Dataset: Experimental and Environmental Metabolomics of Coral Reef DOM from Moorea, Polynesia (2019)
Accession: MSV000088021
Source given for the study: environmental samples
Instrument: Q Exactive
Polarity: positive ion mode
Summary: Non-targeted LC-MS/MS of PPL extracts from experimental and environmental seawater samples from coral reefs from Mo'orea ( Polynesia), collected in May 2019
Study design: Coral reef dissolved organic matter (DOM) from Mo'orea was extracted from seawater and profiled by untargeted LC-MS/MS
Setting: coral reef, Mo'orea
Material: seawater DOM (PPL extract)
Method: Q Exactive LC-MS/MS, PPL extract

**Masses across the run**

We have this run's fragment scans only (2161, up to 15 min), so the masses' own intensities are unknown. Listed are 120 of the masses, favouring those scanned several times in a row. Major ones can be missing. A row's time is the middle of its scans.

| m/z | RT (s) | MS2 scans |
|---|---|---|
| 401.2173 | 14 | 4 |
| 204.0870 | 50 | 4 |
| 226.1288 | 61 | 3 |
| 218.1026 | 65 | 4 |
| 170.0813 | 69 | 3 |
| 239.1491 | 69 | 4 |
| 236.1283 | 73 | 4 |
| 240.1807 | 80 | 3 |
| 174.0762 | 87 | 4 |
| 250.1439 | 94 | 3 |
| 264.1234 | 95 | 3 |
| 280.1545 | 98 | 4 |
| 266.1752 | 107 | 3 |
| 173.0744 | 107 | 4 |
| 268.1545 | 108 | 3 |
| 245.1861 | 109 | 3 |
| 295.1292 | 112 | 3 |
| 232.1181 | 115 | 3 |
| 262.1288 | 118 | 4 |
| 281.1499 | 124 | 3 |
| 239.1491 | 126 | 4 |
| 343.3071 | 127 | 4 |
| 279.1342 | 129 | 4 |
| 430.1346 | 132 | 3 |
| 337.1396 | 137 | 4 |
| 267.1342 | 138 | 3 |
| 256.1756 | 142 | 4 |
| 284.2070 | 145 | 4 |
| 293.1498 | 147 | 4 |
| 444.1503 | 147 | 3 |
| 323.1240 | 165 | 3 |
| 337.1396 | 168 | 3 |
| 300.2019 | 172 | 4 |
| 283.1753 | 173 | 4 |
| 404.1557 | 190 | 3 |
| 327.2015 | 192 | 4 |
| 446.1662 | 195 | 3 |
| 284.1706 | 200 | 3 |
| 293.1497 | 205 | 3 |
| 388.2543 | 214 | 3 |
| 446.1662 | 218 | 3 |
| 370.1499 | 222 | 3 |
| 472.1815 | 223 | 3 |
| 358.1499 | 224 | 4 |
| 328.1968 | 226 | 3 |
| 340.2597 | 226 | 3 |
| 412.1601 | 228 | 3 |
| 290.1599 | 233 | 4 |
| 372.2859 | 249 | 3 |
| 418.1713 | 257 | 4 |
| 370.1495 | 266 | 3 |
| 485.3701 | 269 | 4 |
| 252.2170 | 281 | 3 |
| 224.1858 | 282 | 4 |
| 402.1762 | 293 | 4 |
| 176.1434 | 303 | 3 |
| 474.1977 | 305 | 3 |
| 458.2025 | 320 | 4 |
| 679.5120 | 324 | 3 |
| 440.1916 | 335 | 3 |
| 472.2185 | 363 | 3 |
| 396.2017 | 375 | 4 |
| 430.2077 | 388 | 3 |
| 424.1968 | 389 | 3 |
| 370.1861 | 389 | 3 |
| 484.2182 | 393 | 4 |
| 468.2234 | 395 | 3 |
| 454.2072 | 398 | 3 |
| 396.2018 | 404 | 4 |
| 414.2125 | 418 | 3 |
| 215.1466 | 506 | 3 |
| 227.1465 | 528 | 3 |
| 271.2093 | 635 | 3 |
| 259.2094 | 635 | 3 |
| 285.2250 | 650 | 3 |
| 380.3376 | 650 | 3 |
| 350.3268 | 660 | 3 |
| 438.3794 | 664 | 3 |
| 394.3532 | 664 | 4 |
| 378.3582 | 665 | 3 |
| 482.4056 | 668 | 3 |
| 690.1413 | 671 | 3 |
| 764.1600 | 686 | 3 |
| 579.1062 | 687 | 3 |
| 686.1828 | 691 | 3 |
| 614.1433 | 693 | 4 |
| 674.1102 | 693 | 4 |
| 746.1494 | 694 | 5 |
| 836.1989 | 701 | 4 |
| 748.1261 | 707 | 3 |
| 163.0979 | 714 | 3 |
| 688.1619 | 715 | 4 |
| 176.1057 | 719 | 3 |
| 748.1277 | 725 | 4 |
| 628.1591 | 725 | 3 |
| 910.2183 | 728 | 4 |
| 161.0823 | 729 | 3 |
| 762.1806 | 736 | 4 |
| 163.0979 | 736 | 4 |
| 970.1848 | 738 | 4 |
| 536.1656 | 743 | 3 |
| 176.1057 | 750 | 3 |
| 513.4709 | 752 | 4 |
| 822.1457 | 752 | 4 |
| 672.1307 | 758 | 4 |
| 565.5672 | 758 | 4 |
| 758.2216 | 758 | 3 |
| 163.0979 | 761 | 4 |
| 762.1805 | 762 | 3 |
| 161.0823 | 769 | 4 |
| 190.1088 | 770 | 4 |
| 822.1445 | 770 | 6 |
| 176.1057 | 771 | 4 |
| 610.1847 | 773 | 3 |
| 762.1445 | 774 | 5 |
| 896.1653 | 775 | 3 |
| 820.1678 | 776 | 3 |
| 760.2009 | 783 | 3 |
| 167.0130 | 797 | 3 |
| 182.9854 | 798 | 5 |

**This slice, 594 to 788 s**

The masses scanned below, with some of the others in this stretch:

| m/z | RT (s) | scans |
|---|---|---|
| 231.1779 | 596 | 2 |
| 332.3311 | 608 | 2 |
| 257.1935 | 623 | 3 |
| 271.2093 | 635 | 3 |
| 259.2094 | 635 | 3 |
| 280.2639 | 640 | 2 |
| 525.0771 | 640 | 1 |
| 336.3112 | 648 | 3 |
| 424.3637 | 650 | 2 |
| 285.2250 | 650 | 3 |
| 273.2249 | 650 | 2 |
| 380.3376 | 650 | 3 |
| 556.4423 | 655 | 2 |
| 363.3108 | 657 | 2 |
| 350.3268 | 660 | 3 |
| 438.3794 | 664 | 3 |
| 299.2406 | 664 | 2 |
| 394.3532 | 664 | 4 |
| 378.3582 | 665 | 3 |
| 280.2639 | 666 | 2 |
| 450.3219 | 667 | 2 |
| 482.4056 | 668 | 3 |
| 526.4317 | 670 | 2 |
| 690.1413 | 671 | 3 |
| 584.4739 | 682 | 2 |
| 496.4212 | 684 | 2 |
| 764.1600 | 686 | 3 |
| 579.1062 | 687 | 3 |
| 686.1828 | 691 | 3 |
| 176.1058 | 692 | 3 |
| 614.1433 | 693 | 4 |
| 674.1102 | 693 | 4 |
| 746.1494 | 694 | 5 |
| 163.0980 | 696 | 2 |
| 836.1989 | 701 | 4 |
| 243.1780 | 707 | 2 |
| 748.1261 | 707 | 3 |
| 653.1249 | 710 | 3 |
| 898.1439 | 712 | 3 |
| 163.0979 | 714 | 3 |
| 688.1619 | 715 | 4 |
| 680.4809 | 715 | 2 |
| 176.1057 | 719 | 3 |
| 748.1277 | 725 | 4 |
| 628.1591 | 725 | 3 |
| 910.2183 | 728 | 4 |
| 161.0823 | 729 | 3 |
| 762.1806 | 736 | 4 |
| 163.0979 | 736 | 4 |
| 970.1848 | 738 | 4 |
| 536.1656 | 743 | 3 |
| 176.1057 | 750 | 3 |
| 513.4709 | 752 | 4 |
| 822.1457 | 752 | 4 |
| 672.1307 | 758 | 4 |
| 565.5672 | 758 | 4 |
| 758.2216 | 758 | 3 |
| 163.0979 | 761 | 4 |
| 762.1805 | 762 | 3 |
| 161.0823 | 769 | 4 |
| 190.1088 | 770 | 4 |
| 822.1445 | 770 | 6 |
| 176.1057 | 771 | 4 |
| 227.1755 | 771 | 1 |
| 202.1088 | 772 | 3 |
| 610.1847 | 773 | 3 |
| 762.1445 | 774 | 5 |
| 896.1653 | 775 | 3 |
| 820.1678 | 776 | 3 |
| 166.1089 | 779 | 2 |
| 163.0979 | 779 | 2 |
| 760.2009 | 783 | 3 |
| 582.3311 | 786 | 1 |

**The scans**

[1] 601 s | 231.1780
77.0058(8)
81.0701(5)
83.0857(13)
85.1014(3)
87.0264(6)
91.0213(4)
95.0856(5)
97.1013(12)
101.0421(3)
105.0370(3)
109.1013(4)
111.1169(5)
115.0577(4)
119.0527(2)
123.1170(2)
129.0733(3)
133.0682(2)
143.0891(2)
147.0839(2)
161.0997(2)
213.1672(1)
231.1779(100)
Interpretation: Likely formula C13H26OS ([M+H]+, ion C13H27OS+). Confidence 0.96.
Annotated peaks:
  77.0058 = C2H5OS+ (C11H22 lost)
  81.0701 = C6H9+
  83.0857 = C6H11+ (C7H16OS lost)
  85.1014 = C6H13+ (C7H14OS lost)
  87.0264 = C4H7S+ (C9H20O lost)
  91.0213 = C3H7OS+ (C10H20 lost)
  95.0856 = C7H11+
  97.1013 = C7H13+ (C6H14OS lost)
  101.0421 = C5H9S+ (C8H18O lost)
  105.0370 = C4H9OS+ (C9H18 lost)
  109.1013 = C8H13+
  111.1169 = C8H15+ (C5H12OS lost)
  115.0577 = C6H11S+ (C7H16O lost)
  119.0527 = C5H11OS+ (C8H16 lost)
  123.1170 = C9H15+
  129.0733 = C7H13S+ (C6H14O lost)
  133.0682 = C6H13OS+ (C7H14 lost)
  143.0891 = C8H15S+ (C5H12O lost)
  147.0839 = C7H15OS+ (C6H12 lost)
  161.0997 = C8H17OS+ (C5H10 lost)
  213.1672 = C13H25S+ (H2O lost)
  231.1779 = C13H27OS+ (precursor)

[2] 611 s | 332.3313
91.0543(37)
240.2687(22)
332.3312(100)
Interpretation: Benzyl-dimethyl-tetradecylammonium, CCCCCCCCCCCCCC[N+](C)(C)Cc1ccccc1 or a close isomer (C23H42N, [M]+). Confidence 0.97. Likely class: Benzene and substituted derivatives.
Annotated peaks:
  91.0543 = C7H7+
  240.2687 = C16H34N+ (C7H8 lost)
  332.3312 = C23H42N+ (precursor)

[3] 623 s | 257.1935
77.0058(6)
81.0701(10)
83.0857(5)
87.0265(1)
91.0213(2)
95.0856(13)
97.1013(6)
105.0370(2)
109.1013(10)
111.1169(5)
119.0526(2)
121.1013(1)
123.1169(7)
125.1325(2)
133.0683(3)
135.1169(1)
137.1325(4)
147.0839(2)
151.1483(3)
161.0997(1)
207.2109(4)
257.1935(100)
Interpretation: Likely formula C15H28OS ([M+H]+, ion C15H29OS+). Confidence 0.90.
Annotated peaks:
  77.0058 = C2H5OS+ (C13H24 lost)
  81.0701 = C6H9+ (C9H20OS lost)
  83.0857 = C6H11+ (C9H18OS lost)
  87.0265 = C4H7S+ (C11H22O lost)
  91.0213 = C3H7OS+ (C12H22 lost)
  95.0856 = C7H11+ (C8H18OS lost)
  97.1013 = C7H13+ (C8H16OS lost)
  105.0370 = C4H9OS+ (C11H20 lost)
  109.1013 = C8H13+ (C7H16OS lost)
  111.1169 = C8H15+ (C7H14OS lost)
  119.0526 = C5H11OS+ (C10H18 lost)
  121.1013 = C9H13+
  123.1169 = C9H15+ (C6H14OS lost)
  125.1325 = C9H17+ (C6H12OS lost)
  133.0683 = C6H13OS+ (C9H16 lost)
  135.1169 = C10H15+
  137.1325 = C10H17+ (C5H12OS lost)
  147.0839 = C7H15OS+ (C8H14 lost)
  151.1483 = C11H19+ (C4H10OS lost)
  161.0997 = C8H17OS+ (C7H12 lost)
  207.2109 = C15H27+ (H2OS lost)
  257.1935 = C15H29OS+ (precursor)

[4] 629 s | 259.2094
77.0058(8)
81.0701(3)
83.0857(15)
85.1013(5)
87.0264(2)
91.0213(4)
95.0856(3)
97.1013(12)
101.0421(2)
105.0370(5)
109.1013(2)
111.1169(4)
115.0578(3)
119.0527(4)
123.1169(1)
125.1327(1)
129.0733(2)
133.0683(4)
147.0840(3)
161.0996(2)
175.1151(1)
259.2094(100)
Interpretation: Likely formula C15H30OS ([M+H]+, ion C15H31OS+). Confidence 0.92.
Annotated peaks:
  77.0058 = C2H5OS+ (C13H26 lost)
  81.0701 = C6H9+
  83.0857 = C6H11+ (C9H20OS lost)
  85.1013 = C6H13+ (C9H18OS lost)
  87.0264 = C4H7S+ (C11H24O lost)
  91.0213 = C3H7OS+ (C12H24 lost)
  95.0856 = C7H11+
  97.1013 = C7H13+ (C8H18OS lost)
  101.0421 = C5H9S+ (C10H22O lost)
  105.0370 = C4H9OS+ (C11H22 lost)
  109.1013 = C8H13+
  111.1169 = C8H15+ (C7H16OS lost)
  115.0578 = C6H11S+ (C9H20O lost)
  119.0527 = C5H11OS+ (C10H20 lost)
  123.1169 = C9H15+
  125.1327 = C9H17+ (C6H14OS lost)
  129.0733 = C7H13S+ (C8H18O lost)
  133.0683 = C6H13OS+ (C9H18 lost)
  147.0840 = C7H15OS+ (C8H16 lost)
  161.0996 = C8H17OS+ (C7H14 lost)
  175.1151 = C9H19OS+ (C6H12 lost)
  259.2094 = C15H31OS+ (precursor)

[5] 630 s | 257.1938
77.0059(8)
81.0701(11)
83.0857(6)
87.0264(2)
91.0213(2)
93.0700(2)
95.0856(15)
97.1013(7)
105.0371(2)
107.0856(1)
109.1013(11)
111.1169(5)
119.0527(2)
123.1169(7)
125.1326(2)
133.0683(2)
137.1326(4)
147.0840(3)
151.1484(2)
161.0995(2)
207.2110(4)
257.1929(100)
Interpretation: Likely formula C15H28OS ([M+H]+, ion C15H29OS+). Confidence 0.90.
Annotated peaks:
  77.0059 = C2H5OS+ (C13H24 lost)
  81.0701 = C6H9+ (C9H20OS lost)
  83.0857 = C6H11+ (C9H18OS lost)
  87.0264 = C4H7S+ (C11H22O lost)
  91.0213 = C3H7OS+ (C12H22 lost)
  93.0700 = C7H9+
  95.0856 = C7H11+ (C8H18OS lost)
  97.1013 = C7H13+ (C8H16OS lost)
  105.0371 = C4H9OS+ (C11H20 lost)
  107.0856 = C8H11+
  109.1013 = C8H13+ (C7H16OS lost)
  111.1169 = C8H15+ (C7H14OS lost)
  119.0527 = C5H11OS+ (C10H18 lost)
  123.1169 = C9H15+ (C6H14OS lost)
  125.1326 = C9H17+ (C6H12OS lost)
  133.0683 = C6H13OS+ (C9H16 lost)
  137.1326 = C10H17+ (C5H12OS lost)
  147.0840 = C7H15OS+ (C8H14 lost)
  151.1484 = C11H19+ (C4H10OS lost)
  161.0995 = C8H17OS+ (C7H12 lost)
  207.2110 = C15H27+ (H2OS lost)
  257.1929 = C15H29OS+ (precursor)

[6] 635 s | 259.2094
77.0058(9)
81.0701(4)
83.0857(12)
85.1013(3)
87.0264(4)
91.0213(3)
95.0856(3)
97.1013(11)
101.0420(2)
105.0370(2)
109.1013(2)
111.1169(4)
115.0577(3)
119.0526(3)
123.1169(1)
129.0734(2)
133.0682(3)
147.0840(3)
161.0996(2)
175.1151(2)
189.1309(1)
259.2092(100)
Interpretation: Likely formula C15H30OS ([M+H]+, ion C15H31OS+). Confidence 0.92.
Annotated peaks:
  77.0058 = C2H5OS+ (C13H26 lost)
  81.0701 = C6H9+
  83.0857 = C6H11+ (C9H20OS lost)
  85.1013 = C6H13+ (C9H18OS lost)
  87.0264 = C4H7S+ (C11H24O lost)
  91.0213 = C3H7OS+ (C12H24 lost)
  95.0856 = C7H11+
  97.1013 = C7H13+ (C8H18OS lost)
  101.0420 = C5H9S+ (C10H22O lost)
  105.0370 = C4H9OS+ (C11H22 lost)
  109.1013 = C8H13+
  111.1169 = C8H15+ (C7H16OS lost)
  115.0577 = C6H11S+ (C9H20O lost)
  119.0526 = C5H11OS+ (C10H20 lost)
  123.1169 = C9H15+
  129.0734 = C7H13S+ (C8H18O lost)
  133.0682 = C6H13OS+ (C9H18 lost)
  147.0840 = C7H15OS+ (C8H16 lost)
  161.0996 = C8H17OS+ (C7H14 lost)
  175.1151 = C9H19OS+ (C6H12 lost)
  189.1309 = C10H21OS+ (C5H10 lost)
  259.2092 = C15H31OS+ (precursor)

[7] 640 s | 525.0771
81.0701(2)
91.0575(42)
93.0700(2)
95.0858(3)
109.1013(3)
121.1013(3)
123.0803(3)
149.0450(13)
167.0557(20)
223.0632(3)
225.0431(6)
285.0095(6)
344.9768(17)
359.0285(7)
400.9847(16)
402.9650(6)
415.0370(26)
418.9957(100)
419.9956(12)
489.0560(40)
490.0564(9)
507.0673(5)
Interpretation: Precursor ion composition C18H15F2N8O7S+; no structure assigned.
Annotated peaks:
  489.0560 = C18H11F2N8O5S+ (2 H2O lost)
  490.0564 = C18H13FN7O7S+ (H2FN lost)

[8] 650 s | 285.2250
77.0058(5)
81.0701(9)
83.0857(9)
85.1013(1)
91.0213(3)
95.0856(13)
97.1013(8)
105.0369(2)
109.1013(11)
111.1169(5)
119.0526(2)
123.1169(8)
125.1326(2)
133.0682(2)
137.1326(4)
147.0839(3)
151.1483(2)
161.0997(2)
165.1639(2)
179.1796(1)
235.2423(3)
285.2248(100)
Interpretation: Likely formula C17H32OS ([M+H]+, ion C17H33OS+). Confidence 0.91.
Annotated peaks:
  77.0058 = C2H5OS+
  81.0701 = C6H9+
  83.0857 = C6H11+
  85.1013 = C6H13+
  91.0213 = C3H7OS+ (C14H26 lost)
  95.0856 = C7H11+ (C10H22OS lost)
  97.1013 = C7H13+ (C10H20OS lost)
  105.0369 = C4H9OS+ (C13H24 lost)
  109.1013 = C8H13+ (C9H20OS lost)
  111.1169 = C8H15+ (C9H18OS lost)
  119.0526 = C5H11OS+ (C12H22 lost)
  123.1169 = C9H15+ (C8H18OS lost)
  125.1326 = C9H17+ (C8H16OS lost)
  133.0682 = C6H13OS+ (C11H20 lost)
  137.1326 = C10H17+ (C7H16OS lost)
  147.0839 = C7H15OS+ (C10H18 lost)
  151.1483 = C11H19+ (C6H14OS lost)
  161.0997 = C8H17OS+ (C9H16 lost)
  165.1639 = C12H21+ (C5H12OS lost)
  179.1796 = C13H23+ (C4H10OS lost)
  235.2423 = C17H31+ (H2OS lost)
  285.2248 = C17H33OS+ (precursor)

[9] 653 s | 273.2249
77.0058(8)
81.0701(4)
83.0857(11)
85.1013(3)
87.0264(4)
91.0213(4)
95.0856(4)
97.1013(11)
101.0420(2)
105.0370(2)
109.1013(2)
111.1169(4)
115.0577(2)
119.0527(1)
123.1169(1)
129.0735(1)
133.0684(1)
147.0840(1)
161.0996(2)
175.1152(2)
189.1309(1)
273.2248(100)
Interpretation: Likely formula C16H32OS ([M+H]+, ion C16H33OS+). Confidence 0.90.
Annotated peaks:
  77.0058 = C2H5OS+ (C14H28 lost)
  81.0701 = C6H9+
  83.0857 = C6H11+ (C10H22OS lost)
  85.1013 = C6H13+ (C10H20OS lost)
  87.0264 = C4H7S+ (C12H26O lost)
  91.0213 = C3H7OS+ (C13H26 lost)
  95.0856 = C7H11+
  97.1013 = C7H13+ (C9H20OS lost)
  101.0420 = C5H9S+ (C11H24O lost)
  105.0370 = C4H9OS+ (C12H24 lost)
  109.1013 = C8H13+
  111.1169 = C8H15+ (C8H18OS lost)
  115.0577 = C6H11S+ (C10H22O lost)
  119.0527 = C5H11OS+ (C11H22 lost)
  123.1169 = C9H15+
  129.0735 = C7H13S+ (C9H20O lost)
  133.0684 = C6H13OS+ (C10H20 lost)
  147.0840 = C7H15OS+ (C9H18 lost)
  161.0996 = C8H17OS+ (C8H16 lost)
  175.1152 = C9H19OS+ (C7H14 lost)
  189.1309 = C10H21OS+ (C6H12 lost)
  273.2248 = C16H33OS+ (precursor)

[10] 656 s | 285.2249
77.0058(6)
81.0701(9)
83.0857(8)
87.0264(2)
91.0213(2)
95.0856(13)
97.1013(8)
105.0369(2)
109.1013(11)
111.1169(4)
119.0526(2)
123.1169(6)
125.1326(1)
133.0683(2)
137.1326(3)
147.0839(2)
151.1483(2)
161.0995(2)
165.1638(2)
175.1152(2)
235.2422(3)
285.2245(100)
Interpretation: Likely formula C17H32OS ([M+H]+, ion C17H33OS+). Confidence 0.91.
Annotated peaks:
  77.0058 = C2H5OS+
  81.0701 = C6H9+
  83.0857 = C6H11+
  87.0264 = C4H7S+ (C13H26O lost)
  91.0213 = C3H7OS+ (C14H26 lost)
  95.0856 = C7H11+ (C10H22OS lost)
  97.1013 = C7H13+ (C10H20OS lost)
  105.0369 = C4H9OS+ (C13H24 lost)
  109.1013 = C8H13+ (C9H20OS lost)
  111.1169 = C8H15+ (C9H18OS lost)
  119.0526 = C5H11OS+ (C12H22 lost)
  123.1169 = C9H15+ (C8H18OS lost)
  125.1326 = C9H17+ (C8H16OS lost)
  133.0683 = C6H13OS+ (C11H20 lost)
  137.1326 = C10H17+ (C7H16OS lost)
  147.0839 = C7H15OS+ (C10H18 lost)
  151.1483 = C11H19+ (C6H14OS lost)
  161.0995 = C8H17OS+ (C9H16 lost)
  165.1638 = C12H21+ (C5H12OS lost)
  175.1152 = C9H19OS+ (C8H14 lost)
  235.2422 = C17H31+ (H2OS lost)
  285.2245 = C17H33OS+ (precursor)

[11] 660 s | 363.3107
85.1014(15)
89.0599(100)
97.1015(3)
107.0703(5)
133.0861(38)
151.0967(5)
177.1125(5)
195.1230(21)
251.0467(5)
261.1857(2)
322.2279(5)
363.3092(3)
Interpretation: Ion formula C20H43O5+; adduct and structure open. Confidence 1.00. Likely class: Organooxygen compounds.
Annotated peaks:
  85.1014 = C6H13+
  107.0703 = C4H11O3+
  151.0967 = C6H15O4+
  195.1230 = C8H19O5+ (C12H24 lost)
  363.3092 = C20H43O5+ (precursor)

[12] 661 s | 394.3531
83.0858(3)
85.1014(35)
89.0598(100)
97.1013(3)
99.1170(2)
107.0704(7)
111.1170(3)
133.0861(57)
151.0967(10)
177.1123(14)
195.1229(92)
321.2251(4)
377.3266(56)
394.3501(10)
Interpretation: Likely formula C21H44O5 ([M+NH4]+, ion C21H48NO5+). Confidence 0.94. Likely class: Organooxygen compounds.
Possible structures for C21H44O5 [M+NH4]+ (probability):
  2-[2-[2-(2-tridecoxyethoxy)ethoxy]ethoxy]ethanol, CCCCCCCCCCCCCOCCOCCOCCOCCO, p=13%
  2-[2-[2-(2-tridecan-7-yloxyethoxy)ethoxy]ethoxy]ethanol, CCCCCCC(CCCCCC)OCCOCCOCCOCCO, p=6%
  CCCCCCCCCCCC(C)OCCOCCOCCOCCO (in silico), p=4%
  something else, p=77%
Annotated peaks:
  85.1014 = C6H13+
  107.0704 = C4H11O3+
  151.0967 = C6H15O4+
  195.1229 = C8H19O5+ (C13H29N lost)
  377.3266 = C21H45O5+ (NH3 lost)
  394.3501 = C21H48NO5+ (precursor)

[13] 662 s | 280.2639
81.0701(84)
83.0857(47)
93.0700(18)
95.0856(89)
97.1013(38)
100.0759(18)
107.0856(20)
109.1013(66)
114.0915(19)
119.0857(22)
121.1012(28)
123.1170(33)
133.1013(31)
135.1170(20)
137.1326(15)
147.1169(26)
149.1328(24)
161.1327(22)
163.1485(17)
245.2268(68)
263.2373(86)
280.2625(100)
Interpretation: Ion formula C18H34NO+; adduct and structure open. Confidence 0.99. Likely class: Fatty Acyls.
Annotated peaks:
  81.0701 = C6H9+ (C12H25NO lost)
  83.0857 = C6H11+ (C12H23NO lost)
  93.0700 = C7H9+ (C11H25NO lost)
  95.0856 = C7H11+ (C11H23NO lost)
  97.1013 = C7H13+ (C11H21NO lost)
  100.0759 = C5H10NO+ (C13H24 lost)
  107.0856 = C8H11+ (C10H23NO lost)
  109.1013 = C8H13+ (C10H21NO lost)
  114.0915 = C6H12NO+ (C12H22 lost)
  119.0857 = C9H11+
  121.1012 = C9H13+ (C9H21NO lost)
  123.1170 = C9H15+ (C9H19NO lost)
  133.1013 = C10H13+
  135.1170 = C10H15+ (C8H19NO lost)
  137.1326 = C10H17+ (C8H17NO lost)
  147.1169 = C11H15+
  149.1328 = C11H17+ (C7H17NO lost)
  163.1485 = C12H19+ (C6H15NO lost)
  245.2268 = C18H29+ (H2O + NH3 lost)
  263.2373 = C18H31O+ (NH3 lost)
  280.2625 = C18H34NO+ (precursor)

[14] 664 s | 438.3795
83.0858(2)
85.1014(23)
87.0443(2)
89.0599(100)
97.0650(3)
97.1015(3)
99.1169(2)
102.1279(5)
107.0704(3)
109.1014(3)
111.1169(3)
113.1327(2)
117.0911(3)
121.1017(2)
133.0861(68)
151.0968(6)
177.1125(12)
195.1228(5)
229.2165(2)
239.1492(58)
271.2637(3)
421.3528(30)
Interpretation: Likely formula C23H48O6 ([M+NH4]+, ion C23H52NO6+). Confidence 0.98. Likely class: Organooxygen compounds.
Annotated peaks:
  85.1014 = C6H13+
  151.0968 = C6H15O4+
  195.1228 = C8H19O5+
  239.1492 = C10H23O6+ (C13H29N lost)
  421.3528 = C23H49O6+ (NH3 lost)

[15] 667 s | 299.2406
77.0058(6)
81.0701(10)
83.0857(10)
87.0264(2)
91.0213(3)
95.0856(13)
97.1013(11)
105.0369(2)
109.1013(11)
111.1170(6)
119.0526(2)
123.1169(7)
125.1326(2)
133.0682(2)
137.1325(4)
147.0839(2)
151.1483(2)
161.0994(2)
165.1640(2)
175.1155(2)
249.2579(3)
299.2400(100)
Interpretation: Likely formula C18H34OS ([M+H]+, ion C18H35OS+). Confidence 0.91.
Annotated peaks:
  77.0058 = C2H5OS+
  81.0701 = C6H9+
  83.0857 = C6H11+
  87.0264 = C4H7S+
  91.0213 = C3H7OS+
  95.0856 = C7H11+
  97.1013 = C7H13+
  105.0369 = C4H9OS+ (C14H26 lost)
  109.1013 = C8H13+ (C10H22OS lost)
  111.1170 = C8H15+ (C10H20OS lost)
  119.0526 = C5H11OS+ (C13H24 lost)
  123.1169 = C9H15+ (C9H20OS lost)
  125.1326 = C9H17+ (C9H18OS lost)
  133.0682 = C6H13OS+ (C12H22 lost)
  137.1325 = C10H17+ (C8H18OS lost)
  147.0839 = C7H15OS+ (C11H20 lost)
  151.1483 = C11H19+ (C7H16OS lost)
  161.0994 = C8H17OS+ (C10H18 lost)
  165.1640 = C12H21+ (C6H14OS lost)
  175.1155 = C9H19OS+ (C9H16 lost)
  249.2579 = C18H33+ (H2OS lost)
  299.2400 = C18H35OS+ (precursor)

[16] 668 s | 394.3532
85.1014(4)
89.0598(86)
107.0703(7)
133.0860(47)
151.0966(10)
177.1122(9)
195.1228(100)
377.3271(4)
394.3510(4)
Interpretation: Likely formula C21H44O5 ([M+NH4]+, ion C21H48NO5+). Confidence 0.98. Likely class: Organooxygen compounds.
Possible structures for C21H44O5 [M+NH4]+ (probability):
  2-[2-[2-(2-tridecoxyethoxy)ethoxy]ethoxy]ethanol, CCCCCCCCCCCCCOCCOCCOCCOCCO, p=13%
  2-[2-[2-(2-tridecan-7-yloxyethoxy)ethoxy]ethoxy]ethanol, CCCCCCC(CCCCCC)OCCOCCOCCOCCO, p=6%
  CCCCCCCCCCCC(C)OCCOCCOCCOCCO (in silico), p=4%
  something else, p=77%
Annotated peaks:
  107.0703 = C4H11O3+
  151.0966 = C6H15O4+
  195.1228 = C8H19O5+ (C13H29N lost)
  377.3271 = C21H45O5+ (NH3 lost)
  394.3510 = C21H48NO5+ (precursor)

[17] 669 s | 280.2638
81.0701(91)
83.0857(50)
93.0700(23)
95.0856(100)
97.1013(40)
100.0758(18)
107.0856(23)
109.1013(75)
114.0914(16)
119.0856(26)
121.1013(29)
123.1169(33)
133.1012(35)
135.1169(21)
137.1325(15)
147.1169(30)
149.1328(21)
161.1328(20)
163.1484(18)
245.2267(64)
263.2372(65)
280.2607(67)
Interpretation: Ion formula C18H34NO+; adduct and structure open. Confidence 0.99. Likely class: Fatty Acyls.
Annotated peaks:
  81.0701 = C6H9+ (C12H25NO lost)
  83.0857 = C6H11+ (C12H23NO lost)
  93.0700 = C7H9+ (C11H25NO lost)
  95.0856 = C7H11+ (C11H23NO lost)
  97.1013 = C7H13+ (C11H21NO lost)
  100.0758 = C5H10NO+ (C13H24 lost)
  107.0856 = C8H11+ (C10H23NO lost)
  109.1013 = C8H13+ (C10H21NO lost)
  114.0914 = C6H12NO+ (C12H22 lost)
  119.0856 = C9H11+
  121.1013 = C9H13+ (C9H21NO lost)
  123.1169 = C9H15+ (C9H19NO lost)
  133.1012 = C10H13+
  135.1169 = C10H15+ (C8H19NO lost)
  137.1325 = C10H17+ (C8H17NO lost)
  147.1169 = C11H15+
  149.1328 = C11H17+ (C7H17NO lost)
  163.1484 = C12H19+ (C6H15NO lost)
  245.2267 = C18H29+ (H2O + NH3 lost)
  263.2372 = C18H31O+ (NH3 lost)
  280.2607 = C18H34NO+ (precursor)

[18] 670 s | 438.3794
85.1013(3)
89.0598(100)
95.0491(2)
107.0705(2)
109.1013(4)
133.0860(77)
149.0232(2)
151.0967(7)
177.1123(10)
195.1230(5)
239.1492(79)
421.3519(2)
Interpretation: Likely formula C23H48O6 ([M+NH4]+, ion C23H52NO6+). Confidence 0.95. Likely class: Organooxygen compounds.
Possible structures for C23H48O6 [M+NH4]+ (probability):
  2-[2-[2-[2-(2-tridecoxyethoxy)ethoxy]ethoxy]ethoxy]ethanol, CCCCCCCCCCCCCOCCOCCOCCOCCOCCO, p=22%
  CCCCCCCCCCCC(C)OCCOCCOCCOCCOCCO (in silico), p=5%
  something else, p=73%
Annotated peaks:
  109.1013 = C8H13+
  151.0967 = C6H15O4+
  195.1230 = C8H19O5+
  239.1492 = C10H23O6+ (C13H29N lost)

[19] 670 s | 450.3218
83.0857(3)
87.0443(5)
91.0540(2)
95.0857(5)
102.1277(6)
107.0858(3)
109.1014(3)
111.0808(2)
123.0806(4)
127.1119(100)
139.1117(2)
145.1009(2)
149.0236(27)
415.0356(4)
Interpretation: Ion formula probably C26H44NO5+. Confidence 0.82. Likely class: Benzene and substituted derivatives.
Annotated peaks:
  87.0443 = C4H7O2+
  95.0857 = C7H11+
  127.1119 = C8H15O+
  149.0236 = C8H5O3+

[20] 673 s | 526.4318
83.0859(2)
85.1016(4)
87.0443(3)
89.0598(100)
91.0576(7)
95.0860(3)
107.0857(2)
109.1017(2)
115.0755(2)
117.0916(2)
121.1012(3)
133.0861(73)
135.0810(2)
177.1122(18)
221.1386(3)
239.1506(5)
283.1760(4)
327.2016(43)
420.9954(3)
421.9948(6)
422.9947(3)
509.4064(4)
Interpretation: Likely formula C27H56O8 ([M+NH4]+, ion C27H60NO8+). Confidence 0.96. Likely class: Organooxygen compounds.
Possible structures for C27H56O8 [M+NH4]+ (probability):
  CCCCCCCCCCCCCOCCOCCOCCOCCOCCOCCOCCO, p=19%
  CCCCCCCCCCCC(C)OCCOCCOCCOCCOCCOCCOCCO (in silico), p=10%
  something else, p=71%
Annotated peaks:
  283.1760 = C12H27O7+
  327.2016 = C14H31O8+ (C13H29N lost)

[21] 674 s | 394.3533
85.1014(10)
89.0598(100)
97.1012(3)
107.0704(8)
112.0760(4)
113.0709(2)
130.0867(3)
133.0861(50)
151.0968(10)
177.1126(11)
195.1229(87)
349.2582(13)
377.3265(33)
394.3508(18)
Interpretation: Likely formula C21H44O5 ([M+NH4]+, ion C21H48NO5+). Confidence 0.95. Likely class: Organooxygen compounds.
Possible structures for C21H44O5 [M+NH4]+ (probability):
  2-[2-[2-(2-tridecoxyethoxy)ethoxy]ethoxy]ethanol, CCCCCCCCCCCCCOCCOCCOCCOCCO, p=13%
  2-[2-[2-(2-tridecan-7-yloxyethoxy)ethoxy]ethoxy]ethanol, CCCCCCC(CCCCCC)OCCOCCOCCOCCO, p=6%
  CCCCCCCCCCCC(C)OCCOCCOCCOCCO (in silico), p=4%
  something else, p=77%
Annotated peaks:
  85.1014 = C6H13+
  107.0704 = C4H11O3+
  151.0968 = C6H15O4+
  195.1229 = C8H19O5+ (C13H29N lost)
  377.3265 = C21H45O5+ (NH3 lost)
  394.3508 = C21H48NO5+ (precursor)

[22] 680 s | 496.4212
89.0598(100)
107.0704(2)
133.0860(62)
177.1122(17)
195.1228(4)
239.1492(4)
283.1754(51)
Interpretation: Likely formula C26H54O7 ([M+NH4]+, ion C26H58NO7+). Confidence 0.92. Likely class: Organooxygen compounds.
Annotated peaks:
  195.1228 = C8H19O5+
  283.1754 = C12H27O7+

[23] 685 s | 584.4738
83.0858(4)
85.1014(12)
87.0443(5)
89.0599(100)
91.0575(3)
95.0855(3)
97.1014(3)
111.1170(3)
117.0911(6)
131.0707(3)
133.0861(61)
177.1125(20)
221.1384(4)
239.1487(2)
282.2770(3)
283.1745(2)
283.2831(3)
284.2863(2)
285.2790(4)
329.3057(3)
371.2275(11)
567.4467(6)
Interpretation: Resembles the [M+NH4]+ spectrum of Polidocanol (CCCCCCCCCCCCOCCOCCOCCOCCOCCOCCOCCOCCOCCO, m/z 600.4681); the precursor differs by -O. Formula C30H62O9, [M+NH4]+. The link is tentative.
Annotated peaks:
  83.0858 = C6H11+
  85.1014 = C6H13+
  87.0443 = C4H7O2+
  89.0599 = C4H9O2+
  97.1014 = C7H13+
  111.1170 = C8H15+
  117.0911 = C6H13O2+
  131.0707 = C6H11O3+
  133.0861 = C6H13O3+
  177.1125 = C8H17O4+
  221.1384 = C10H21O5+
  239.1487 = C10H23O6+
  283.1745 = C12H27O7+
  285.2790 = C18H37O2+
  371.2275 = C16H35O9+
  567.4467 = C30H63O9+ (NH3 lost)

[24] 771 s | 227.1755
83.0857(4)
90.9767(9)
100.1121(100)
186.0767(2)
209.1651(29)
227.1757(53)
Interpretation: Ion formula C12H23N2O2+; adduct and structure open. Confidence 1.00.
Annotated peaks:
  83.0857 = C6H11+ (C6H12N2O2 lost)
  100.1121 = C6H14N+ (C6H9NO2 lost)
  209.1651 = C12H21N2O+ (H2O lost)
  227.1757 = C12H23N2O2+ (precursor)

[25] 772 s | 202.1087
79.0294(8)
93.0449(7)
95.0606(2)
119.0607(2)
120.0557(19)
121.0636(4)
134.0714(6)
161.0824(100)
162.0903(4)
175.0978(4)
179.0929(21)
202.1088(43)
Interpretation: Ion formula C10H12N5+; adduct and structure open. Confidence 0.99.
Annotated peaks:
  79.0294 = C4H3N2+ (C6H9N3 lost)
  93.0449 = C5H5N2+ (C5H7N3 lost)
  120.0557 = C6H6N3+ (C4H6N2 lost)
  134.0714 = C7H8N3+ (C3H4N2 lost)
  161.0824 = C8H9N4+ (C2H3N lost)
  175.0978 = C9H11N4+ (HCN lost)
  202.1088 = C10H12N5+ (precursor)

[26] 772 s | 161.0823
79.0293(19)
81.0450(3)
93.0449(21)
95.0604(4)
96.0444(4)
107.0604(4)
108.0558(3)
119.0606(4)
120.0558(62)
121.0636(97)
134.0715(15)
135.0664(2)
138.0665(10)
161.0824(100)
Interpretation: Ion formula C8H9N4+; adduct and structure open. Confidence 1.00.
Annotated peaks:
  79.0293 = C4H3N2+ (C4H6N2 lost)
  93.0449 = C5H5N2+ (C3H4N2 lost)
  119.0606 = C7H7N2+ (CH2N2 lost)
  120.0558 = C6H6N3+ (C2H3N lost)
  121.0636 = C6H7N3+•
  134.0715 = C7H8N3+ (HCN lost)
  161.0824 = C8H9N4+ (precursor)

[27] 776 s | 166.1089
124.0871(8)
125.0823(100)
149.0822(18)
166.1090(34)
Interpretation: Ion formula C7H12N5+; adduct and structure open. Confidence 1.00.
Annotated peaks:
  124.0871 = C6H10N3+ (CH2N2 lost)
  125.0823 = C5H9N4+ (C2H3N lost)
  149.0822 = C7H9N4+ (NH3 lost)
  166.1090 = C7H12N5+ (precursor)

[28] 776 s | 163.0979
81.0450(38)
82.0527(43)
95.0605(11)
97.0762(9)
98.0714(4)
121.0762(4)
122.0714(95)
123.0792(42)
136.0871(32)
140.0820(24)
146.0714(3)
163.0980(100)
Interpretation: Ion formula C8H11N4+; adduct and structure open. Confidence 1.00.
Annotated peaks:
  81.0450 = C4H5N2+ (C4H6N2 lost)
  95.0605 = C5H7N2+ (C3H4N2 lost)
  97.0762 = C5H9N2+ (C3H2N2 lost)
  122.0714 = C6H8N3+ (C2H3N lost)
  123.0792 = C6H9N3+•
  136.0871 = C7H10N3+ (HCN lost)
  163.0980 = C8H11N4+ (precursor)

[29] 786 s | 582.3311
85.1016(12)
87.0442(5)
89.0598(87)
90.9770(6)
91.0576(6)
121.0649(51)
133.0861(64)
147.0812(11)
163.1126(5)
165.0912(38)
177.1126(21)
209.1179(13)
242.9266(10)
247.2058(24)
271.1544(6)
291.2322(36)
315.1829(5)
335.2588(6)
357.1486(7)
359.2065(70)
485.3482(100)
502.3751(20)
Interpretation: Ion formula C27H52NO10S+; adduct and structure open. Confidence 0.99. Likely class: Benzene and substituted derivatives.
Annotated peaks:
  85.1016 = C6H13+
  87.0442 = C4H7O2+
  89.0598 = C4H9O2+
  91.0576 = C4H11S+
  121.0649 = C8H9O+
  133.0861 = C6H13O3+
  147.0812 = C10H11O+
  163.1126 = C11H15O+
  165.0912 = C10H13O2+
  177.1126 = C8H17O4+
  209.1179 = C12H17O3+
  247.2058 = C17H27O+
  271.1544 = C14H23O5+
  291.2322 = C19H31O2+
  335.2588 = C21H35O3+
  359.2065 = C18H31O7+
  485.3482 = C27H49O7+ (H3NO3S lost)
  502.3751 = C27H52NO7+ (SO3 lost)

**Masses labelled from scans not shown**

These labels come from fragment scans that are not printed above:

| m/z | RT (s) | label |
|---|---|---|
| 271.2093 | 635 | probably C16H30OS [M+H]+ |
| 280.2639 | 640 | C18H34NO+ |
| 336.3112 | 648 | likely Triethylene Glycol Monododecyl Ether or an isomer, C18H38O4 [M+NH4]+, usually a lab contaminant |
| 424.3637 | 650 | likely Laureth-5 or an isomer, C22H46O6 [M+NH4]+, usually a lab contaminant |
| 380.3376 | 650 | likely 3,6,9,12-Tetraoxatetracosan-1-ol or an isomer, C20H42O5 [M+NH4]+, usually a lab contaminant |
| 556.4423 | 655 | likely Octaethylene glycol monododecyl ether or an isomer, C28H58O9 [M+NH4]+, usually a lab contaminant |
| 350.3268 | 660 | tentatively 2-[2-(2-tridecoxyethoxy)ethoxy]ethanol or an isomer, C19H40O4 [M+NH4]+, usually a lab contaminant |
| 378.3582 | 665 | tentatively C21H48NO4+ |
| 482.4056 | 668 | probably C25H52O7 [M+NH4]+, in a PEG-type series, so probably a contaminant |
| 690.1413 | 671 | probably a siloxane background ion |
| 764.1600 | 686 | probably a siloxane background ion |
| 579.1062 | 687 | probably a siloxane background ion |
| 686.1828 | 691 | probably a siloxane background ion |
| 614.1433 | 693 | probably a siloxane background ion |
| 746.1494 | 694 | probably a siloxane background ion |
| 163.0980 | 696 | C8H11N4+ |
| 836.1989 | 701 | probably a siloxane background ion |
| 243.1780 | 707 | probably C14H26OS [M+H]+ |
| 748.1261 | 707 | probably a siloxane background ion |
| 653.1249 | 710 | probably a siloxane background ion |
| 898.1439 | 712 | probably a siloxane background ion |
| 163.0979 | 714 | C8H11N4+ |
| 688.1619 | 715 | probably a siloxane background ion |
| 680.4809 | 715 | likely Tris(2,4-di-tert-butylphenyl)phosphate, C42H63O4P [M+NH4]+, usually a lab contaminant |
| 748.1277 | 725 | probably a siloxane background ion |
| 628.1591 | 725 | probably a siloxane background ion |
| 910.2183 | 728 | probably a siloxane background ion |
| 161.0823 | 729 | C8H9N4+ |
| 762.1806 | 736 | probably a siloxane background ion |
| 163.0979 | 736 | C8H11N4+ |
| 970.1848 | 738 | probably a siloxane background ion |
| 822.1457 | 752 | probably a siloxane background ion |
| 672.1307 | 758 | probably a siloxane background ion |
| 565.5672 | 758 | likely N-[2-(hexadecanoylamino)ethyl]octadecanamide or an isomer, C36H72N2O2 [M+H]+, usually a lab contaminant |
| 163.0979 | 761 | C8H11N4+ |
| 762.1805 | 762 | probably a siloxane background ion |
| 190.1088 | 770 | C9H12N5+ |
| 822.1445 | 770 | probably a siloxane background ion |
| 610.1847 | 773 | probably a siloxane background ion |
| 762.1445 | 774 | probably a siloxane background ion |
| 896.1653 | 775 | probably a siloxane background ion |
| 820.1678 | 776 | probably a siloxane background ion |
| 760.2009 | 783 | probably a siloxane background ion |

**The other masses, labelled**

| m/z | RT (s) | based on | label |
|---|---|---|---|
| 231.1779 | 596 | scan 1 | probably C13H26OS [M+H]+ |
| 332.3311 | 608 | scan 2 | Benzyl-dimethyl-tetradecylammonium or an isomer, C23H42N [M]+, usually a lab contaminant |
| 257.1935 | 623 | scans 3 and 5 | probably C15H28OS [M+H]+ |
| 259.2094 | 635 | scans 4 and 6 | probably C15H30OS [M+H]+ |
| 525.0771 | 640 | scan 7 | C18H15F2N8O7S+ |
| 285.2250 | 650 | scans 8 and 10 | probably C17H32OS [M+H]+ |
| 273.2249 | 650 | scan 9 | probably C16H32OS [M+H]+ |
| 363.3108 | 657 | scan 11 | C20H43O5+ |
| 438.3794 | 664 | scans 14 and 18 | probably C23H48O6 [M+NH4]+, in a PEG-type series, so probably a contaminant |
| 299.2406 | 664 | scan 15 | probably C18H34OS [M+H]+ |
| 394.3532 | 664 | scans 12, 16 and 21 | probably C21H44O5 [M+NH4]+, in a PEG-type series, so probably a contaminant |
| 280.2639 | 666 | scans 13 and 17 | C18H34NO+ |
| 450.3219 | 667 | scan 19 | tentatively C26H44NO5+ |
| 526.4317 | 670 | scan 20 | probably C27H56O8 [M+NH4]+, in a PEG-type series, so probably a contaminant |
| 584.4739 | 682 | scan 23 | probably C30H62O9 [M+NH4]+, in a PEG-type series, so probably a contaminant |
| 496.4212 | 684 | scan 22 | probably C26H54O7 [M+NH4]+, in a PEG-type series, so probably a contaminant |
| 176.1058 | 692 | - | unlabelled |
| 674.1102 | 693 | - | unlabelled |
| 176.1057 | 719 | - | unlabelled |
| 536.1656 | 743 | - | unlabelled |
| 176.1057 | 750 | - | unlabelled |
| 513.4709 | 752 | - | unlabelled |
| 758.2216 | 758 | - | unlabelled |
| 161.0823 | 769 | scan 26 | C8H9N4+ |
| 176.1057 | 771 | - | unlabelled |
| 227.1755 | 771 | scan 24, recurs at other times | C12H23N2O2+ (perhaps background, or a peak's tail) |
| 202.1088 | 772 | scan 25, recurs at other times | C10H12N5+ (perhaps background, or a peak's tail) |
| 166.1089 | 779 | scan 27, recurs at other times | C7H12N5+ (perhaps background, or a peak's tail) |
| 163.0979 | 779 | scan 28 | C8H11N4+ |
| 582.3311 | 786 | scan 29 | C27H52NO10S+ |